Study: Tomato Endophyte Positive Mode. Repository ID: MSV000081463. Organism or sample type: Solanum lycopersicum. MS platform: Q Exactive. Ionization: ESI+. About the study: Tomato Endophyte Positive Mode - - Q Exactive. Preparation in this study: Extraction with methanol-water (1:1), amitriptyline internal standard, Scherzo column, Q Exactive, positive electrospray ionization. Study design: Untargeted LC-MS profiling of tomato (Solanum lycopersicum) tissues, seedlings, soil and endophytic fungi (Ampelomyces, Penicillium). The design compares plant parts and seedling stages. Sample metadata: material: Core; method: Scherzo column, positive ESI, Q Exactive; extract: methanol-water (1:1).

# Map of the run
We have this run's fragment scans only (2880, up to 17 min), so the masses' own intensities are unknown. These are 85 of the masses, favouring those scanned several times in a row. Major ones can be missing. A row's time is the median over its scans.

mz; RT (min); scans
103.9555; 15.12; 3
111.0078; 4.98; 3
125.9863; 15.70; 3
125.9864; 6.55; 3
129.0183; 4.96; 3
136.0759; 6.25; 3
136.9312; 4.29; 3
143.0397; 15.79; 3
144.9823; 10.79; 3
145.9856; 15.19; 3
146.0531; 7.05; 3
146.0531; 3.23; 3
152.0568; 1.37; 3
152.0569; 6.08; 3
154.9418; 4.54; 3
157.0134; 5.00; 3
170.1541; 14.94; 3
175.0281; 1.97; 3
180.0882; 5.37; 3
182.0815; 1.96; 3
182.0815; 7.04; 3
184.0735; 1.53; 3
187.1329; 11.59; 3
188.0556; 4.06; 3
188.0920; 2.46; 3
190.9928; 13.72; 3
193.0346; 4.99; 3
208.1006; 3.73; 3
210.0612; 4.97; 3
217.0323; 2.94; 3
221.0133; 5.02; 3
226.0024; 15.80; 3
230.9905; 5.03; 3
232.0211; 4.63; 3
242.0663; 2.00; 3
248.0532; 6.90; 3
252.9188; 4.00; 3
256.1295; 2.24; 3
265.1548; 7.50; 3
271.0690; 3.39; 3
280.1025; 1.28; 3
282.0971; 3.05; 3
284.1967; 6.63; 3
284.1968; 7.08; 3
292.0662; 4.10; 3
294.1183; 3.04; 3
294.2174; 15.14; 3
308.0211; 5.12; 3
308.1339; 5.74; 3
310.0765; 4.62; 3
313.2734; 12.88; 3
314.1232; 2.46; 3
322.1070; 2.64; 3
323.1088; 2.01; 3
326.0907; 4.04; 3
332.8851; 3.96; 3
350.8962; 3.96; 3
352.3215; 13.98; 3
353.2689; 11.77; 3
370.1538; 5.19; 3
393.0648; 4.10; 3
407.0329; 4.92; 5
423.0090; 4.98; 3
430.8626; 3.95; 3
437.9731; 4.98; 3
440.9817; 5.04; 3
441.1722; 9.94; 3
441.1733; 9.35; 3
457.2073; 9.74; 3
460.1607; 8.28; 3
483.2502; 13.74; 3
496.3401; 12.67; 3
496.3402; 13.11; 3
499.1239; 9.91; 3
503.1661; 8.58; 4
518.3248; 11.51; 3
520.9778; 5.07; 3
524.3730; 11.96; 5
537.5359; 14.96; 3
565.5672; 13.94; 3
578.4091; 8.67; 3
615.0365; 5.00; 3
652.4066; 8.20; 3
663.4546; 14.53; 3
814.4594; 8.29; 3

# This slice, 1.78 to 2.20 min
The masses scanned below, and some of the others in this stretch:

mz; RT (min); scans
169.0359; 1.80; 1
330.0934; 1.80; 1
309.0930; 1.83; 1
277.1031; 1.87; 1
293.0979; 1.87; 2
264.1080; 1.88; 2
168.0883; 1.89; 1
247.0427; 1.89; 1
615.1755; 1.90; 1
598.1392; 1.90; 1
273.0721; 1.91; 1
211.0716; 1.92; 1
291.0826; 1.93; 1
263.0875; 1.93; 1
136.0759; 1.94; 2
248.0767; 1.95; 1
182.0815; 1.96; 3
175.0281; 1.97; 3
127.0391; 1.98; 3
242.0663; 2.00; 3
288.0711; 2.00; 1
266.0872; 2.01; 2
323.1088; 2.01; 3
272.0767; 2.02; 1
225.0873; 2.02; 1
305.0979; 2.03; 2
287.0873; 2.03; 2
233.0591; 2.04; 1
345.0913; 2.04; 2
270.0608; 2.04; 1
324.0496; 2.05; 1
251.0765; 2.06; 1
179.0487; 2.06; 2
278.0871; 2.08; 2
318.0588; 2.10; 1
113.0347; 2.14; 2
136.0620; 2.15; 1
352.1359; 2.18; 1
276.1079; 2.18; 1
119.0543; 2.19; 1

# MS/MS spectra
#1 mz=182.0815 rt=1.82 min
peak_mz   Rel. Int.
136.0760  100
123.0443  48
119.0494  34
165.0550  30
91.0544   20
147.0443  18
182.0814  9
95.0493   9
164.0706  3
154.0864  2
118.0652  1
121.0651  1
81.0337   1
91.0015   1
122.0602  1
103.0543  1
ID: The ion is C9H12NO3+. Confidence 1.00. Class: Carboxylic acids and derivatives.

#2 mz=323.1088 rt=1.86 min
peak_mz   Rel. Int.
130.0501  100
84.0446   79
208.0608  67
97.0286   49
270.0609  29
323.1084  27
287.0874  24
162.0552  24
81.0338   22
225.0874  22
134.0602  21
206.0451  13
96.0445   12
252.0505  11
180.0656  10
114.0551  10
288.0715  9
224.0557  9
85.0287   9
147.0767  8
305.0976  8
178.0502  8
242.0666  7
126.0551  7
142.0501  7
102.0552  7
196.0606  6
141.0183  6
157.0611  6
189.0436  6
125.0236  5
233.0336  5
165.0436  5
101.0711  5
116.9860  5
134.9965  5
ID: Likely formula C11H18N2O9 ([M+H]+, ion C11H19N2O9+). Confidence 0.95. Class: Carboxylic acids and derivatives.

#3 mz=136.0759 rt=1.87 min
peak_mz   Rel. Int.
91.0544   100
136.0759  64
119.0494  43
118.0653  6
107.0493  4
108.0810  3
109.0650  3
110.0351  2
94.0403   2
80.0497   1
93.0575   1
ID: The ion is C8H10NO+. May be an in-source fragment. Confidence 1.00.

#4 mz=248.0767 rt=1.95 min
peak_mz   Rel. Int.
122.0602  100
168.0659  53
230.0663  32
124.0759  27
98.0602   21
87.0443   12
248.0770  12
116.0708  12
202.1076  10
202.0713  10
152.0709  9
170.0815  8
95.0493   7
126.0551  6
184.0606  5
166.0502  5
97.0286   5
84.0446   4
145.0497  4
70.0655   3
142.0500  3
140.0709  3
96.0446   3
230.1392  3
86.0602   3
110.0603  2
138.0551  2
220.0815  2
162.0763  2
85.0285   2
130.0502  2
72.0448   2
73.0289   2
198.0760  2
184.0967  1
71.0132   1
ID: The ion is C9H14NO7+. Confidence 0.98.

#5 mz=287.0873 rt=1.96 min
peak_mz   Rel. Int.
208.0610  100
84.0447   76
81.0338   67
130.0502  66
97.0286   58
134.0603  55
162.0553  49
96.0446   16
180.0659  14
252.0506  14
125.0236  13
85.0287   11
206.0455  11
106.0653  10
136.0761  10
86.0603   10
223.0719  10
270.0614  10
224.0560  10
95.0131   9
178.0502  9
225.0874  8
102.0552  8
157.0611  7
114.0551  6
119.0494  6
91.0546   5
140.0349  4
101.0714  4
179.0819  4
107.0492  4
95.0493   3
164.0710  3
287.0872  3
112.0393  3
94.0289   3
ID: Elutes with scan 2, and the two masses fit one molecule, C11H18N2O9, as [M+H]+ there and [M+H-2H2O]+ here. That would make the ion C11H15N2O7+.

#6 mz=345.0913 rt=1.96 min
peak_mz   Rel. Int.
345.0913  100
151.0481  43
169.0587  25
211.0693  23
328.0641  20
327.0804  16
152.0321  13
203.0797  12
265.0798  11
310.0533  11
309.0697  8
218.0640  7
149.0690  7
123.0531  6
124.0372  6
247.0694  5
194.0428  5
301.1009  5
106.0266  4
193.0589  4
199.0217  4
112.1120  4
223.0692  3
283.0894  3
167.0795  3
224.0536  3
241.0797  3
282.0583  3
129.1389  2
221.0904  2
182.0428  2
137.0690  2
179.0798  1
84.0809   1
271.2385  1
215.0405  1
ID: Comes out with scan 2, and together they fit one molecule, C11H18N2O9, as [M+H]+ there and [M+Na]+ here. That would make the ion C11H18N2NaO9+.
Structure candidates for C11H18N2O9 [M+Na]+, most likely first:
NC(=O)CCC(NC1OC(C(=O)O)C(O)C(O)C1O)C(=O)O (in silico): 11%
other: 89%

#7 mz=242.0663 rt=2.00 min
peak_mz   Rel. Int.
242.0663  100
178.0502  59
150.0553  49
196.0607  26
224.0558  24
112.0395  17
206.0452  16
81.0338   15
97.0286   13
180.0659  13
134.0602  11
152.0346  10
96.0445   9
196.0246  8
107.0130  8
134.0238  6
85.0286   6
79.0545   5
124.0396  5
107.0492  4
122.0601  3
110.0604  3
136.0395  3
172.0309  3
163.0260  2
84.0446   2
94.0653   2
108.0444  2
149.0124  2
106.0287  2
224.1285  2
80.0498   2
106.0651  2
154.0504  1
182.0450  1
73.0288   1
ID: The ion is C10H12NO6+. Confidence 1.00.

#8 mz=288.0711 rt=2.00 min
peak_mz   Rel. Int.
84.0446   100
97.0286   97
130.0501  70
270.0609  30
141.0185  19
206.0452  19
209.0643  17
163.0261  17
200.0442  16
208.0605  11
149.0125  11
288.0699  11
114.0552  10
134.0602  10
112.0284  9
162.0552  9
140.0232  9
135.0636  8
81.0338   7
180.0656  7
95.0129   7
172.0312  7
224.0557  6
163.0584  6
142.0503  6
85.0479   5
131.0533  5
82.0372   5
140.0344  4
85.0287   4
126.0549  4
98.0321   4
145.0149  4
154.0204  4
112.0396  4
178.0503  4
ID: Tentative composition C11H14NO8+. Confidence 0.69.

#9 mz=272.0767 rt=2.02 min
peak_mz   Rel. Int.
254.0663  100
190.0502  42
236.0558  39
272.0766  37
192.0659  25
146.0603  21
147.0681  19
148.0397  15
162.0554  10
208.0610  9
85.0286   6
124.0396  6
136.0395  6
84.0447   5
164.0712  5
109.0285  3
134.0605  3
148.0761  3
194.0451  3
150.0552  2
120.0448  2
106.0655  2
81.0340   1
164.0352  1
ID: Likely formula C11H13NO7 ([M+H]+, ion C11H14NO7+). Confidence 0.98. Class: Carboxylic acids and derivatives.

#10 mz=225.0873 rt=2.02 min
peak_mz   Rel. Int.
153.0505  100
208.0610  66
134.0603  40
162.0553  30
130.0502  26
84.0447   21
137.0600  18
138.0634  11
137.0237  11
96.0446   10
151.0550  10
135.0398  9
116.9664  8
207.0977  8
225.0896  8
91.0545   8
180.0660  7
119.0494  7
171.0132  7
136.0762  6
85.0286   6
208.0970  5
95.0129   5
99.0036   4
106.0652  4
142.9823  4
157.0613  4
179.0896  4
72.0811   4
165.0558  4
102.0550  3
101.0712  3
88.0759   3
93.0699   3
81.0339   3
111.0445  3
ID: Losses from the precursor: NH3 to 208.0610. Tentative composition C10H13N2O4+. Confidence 0.77.

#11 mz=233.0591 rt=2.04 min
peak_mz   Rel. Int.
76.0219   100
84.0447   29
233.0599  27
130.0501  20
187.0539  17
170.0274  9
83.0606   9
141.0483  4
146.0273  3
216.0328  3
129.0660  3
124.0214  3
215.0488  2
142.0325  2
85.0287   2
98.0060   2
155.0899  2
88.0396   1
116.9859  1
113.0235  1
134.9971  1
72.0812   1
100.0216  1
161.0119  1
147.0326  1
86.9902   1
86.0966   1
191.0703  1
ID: The ion is C8H13N2O4S+. Confidence 1.00. Class: Carboxylic acids and derivatives.

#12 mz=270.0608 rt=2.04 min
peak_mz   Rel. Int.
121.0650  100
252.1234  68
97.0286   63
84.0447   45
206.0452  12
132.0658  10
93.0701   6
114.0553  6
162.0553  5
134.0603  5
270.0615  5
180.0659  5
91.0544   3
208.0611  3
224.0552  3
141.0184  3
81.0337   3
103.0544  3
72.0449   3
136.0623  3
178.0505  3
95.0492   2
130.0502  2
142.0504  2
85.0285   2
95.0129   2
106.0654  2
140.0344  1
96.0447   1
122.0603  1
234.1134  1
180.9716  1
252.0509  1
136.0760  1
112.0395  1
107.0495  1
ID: Losses from the precursor: CH2O2 + H2O to 206.0452. Tentative composition C11H12NO7+. This ion alone may not settle the call. Confidence 0.70.

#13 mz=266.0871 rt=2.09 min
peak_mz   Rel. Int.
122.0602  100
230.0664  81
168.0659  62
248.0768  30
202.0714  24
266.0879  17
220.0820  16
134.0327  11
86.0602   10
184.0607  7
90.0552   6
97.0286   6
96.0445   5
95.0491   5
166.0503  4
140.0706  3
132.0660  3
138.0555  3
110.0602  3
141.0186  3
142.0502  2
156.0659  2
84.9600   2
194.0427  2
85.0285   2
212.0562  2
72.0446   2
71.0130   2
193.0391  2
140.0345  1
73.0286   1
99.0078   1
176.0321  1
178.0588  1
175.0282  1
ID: Likely formula C9H15NO8 ([M+H]+, ion C9H16NO8+). Confidence 0.91.
Structure candidates for C9H15NO8 [M+H]+, most likely first:
CC(NC(=O)C1OC(O)C(O)C(O)C1O)C(=O)O (in silico): 12%
CC(NC(=O)C(O)C(O)C(O)C(O)C=O)C(=O)O (in silico): 4%
other: 84%

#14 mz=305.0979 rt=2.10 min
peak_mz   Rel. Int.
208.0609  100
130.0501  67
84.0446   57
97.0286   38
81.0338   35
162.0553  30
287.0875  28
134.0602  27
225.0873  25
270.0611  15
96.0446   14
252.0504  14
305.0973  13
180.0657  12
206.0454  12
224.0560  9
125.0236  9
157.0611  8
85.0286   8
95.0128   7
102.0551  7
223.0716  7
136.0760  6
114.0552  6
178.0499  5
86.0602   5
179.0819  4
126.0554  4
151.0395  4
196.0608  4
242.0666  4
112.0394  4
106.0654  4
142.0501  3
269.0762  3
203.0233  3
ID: This mass peaks at the same time as that of scan 2, and the two masses fit one molecule, C11H18N2O9, as [M+H]+ there and [M+H-H2O]+ here. So this ion is probably C11H17N2O8+.

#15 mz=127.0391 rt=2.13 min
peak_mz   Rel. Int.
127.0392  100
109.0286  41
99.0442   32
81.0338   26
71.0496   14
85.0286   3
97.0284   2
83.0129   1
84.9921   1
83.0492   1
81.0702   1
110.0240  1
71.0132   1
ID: The ion is C6H7O3+. Confidence 1.00.

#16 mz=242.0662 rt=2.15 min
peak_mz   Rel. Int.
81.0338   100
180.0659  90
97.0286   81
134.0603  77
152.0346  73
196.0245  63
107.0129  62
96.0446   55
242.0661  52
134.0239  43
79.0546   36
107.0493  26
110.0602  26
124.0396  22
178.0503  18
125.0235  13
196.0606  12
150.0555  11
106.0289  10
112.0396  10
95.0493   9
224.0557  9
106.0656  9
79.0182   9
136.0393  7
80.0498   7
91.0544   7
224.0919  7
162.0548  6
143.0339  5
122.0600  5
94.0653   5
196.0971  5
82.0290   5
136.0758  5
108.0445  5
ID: The ion is C10H12NO6+. Confidence 1.00.

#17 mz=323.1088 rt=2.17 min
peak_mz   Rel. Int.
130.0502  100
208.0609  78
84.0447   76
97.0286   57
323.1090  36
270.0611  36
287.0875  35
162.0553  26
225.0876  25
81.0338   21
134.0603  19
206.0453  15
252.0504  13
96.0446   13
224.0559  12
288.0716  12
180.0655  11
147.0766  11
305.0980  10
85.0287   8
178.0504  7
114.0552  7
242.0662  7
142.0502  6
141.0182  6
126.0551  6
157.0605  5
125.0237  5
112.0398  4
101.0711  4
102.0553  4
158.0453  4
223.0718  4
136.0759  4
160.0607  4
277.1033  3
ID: Likely formula C11H18N2O9 ([M+H]+, ion C11H19N2O9+). Confidence 0.95. Class: Carboxylic acids and derivatives.

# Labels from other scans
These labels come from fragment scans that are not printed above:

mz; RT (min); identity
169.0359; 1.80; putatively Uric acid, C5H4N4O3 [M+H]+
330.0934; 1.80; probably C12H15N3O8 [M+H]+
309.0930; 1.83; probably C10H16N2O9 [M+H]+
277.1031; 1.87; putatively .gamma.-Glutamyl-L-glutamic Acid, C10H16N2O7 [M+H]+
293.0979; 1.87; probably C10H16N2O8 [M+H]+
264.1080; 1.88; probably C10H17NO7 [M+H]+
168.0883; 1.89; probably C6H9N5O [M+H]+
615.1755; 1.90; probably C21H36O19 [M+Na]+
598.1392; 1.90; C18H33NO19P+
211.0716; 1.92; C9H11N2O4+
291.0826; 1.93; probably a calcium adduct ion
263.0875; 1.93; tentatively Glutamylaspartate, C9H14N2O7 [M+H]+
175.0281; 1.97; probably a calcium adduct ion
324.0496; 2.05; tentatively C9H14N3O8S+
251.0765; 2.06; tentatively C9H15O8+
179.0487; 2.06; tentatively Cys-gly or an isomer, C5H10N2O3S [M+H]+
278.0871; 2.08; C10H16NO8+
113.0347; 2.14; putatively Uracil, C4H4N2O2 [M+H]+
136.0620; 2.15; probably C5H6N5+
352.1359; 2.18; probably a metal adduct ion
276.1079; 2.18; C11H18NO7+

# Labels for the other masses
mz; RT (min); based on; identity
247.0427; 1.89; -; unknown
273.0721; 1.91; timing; probably [M+H-2H2O]+ of the molecule that gives 309.0930 (C10H16N2O9)
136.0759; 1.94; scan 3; C8H10NO+
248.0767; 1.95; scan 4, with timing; probably [M+H-H2O]+ of the molecule that gives 266.0872 (C9H15NO8)
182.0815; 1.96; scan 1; C9H12NO3+
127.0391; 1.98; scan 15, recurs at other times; C6H7O3+ (perhaps background, or a peak's tail)
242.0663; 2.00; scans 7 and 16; C10H12NO6+
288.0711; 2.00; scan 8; tentatively C11H14NO8+
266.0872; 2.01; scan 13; probably C9H15NO8 [M+H]+
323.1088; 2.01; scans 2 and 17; probably C11H18N2O9 [M+H]+
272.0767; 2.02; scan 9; probably C11H13NO7 [M+H]+
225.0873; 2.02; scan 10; tentatively C10H13N2O4+
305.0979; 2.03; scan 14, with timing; probably [M+H-H2O]+ of the molecule that gives 323.1088 (C11H18N2O9)
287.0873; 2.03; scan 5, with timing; probably [M+H-2H2O]+ of the molecule that gives 323.1088 (C11H18N2O9)
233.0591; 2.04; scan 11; C8H13N2O4S+
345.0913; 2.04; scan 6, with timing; probably [M+Na]+ of the molecule that gives 323.1088 (C11H18N2O9)
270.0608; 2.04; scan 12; tentatively C11H12NO7+
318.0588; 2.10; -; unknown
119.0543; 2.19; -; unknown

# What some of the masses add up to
- At 1.83 min, 2 masses probably come from one molecule, C10H16N2O9: 309.0930 [M+H]+ and 273.0721 [M+H-2H2O]+.
- At 2.01 min, 2 masses probably come from one molecule, C9H15NO8: 266.0872 [M+H]+ and 248.0767 [M+H-H2O]+.
- At 2.01 min, 4 masses probably come from one molecule, C11H18N2O9: 323.1088 [M+H]+, 345.0913 [M+Na]+, 305.0979 [M+H-H2O]+ and 287.0873 [M+H-2H2O]+.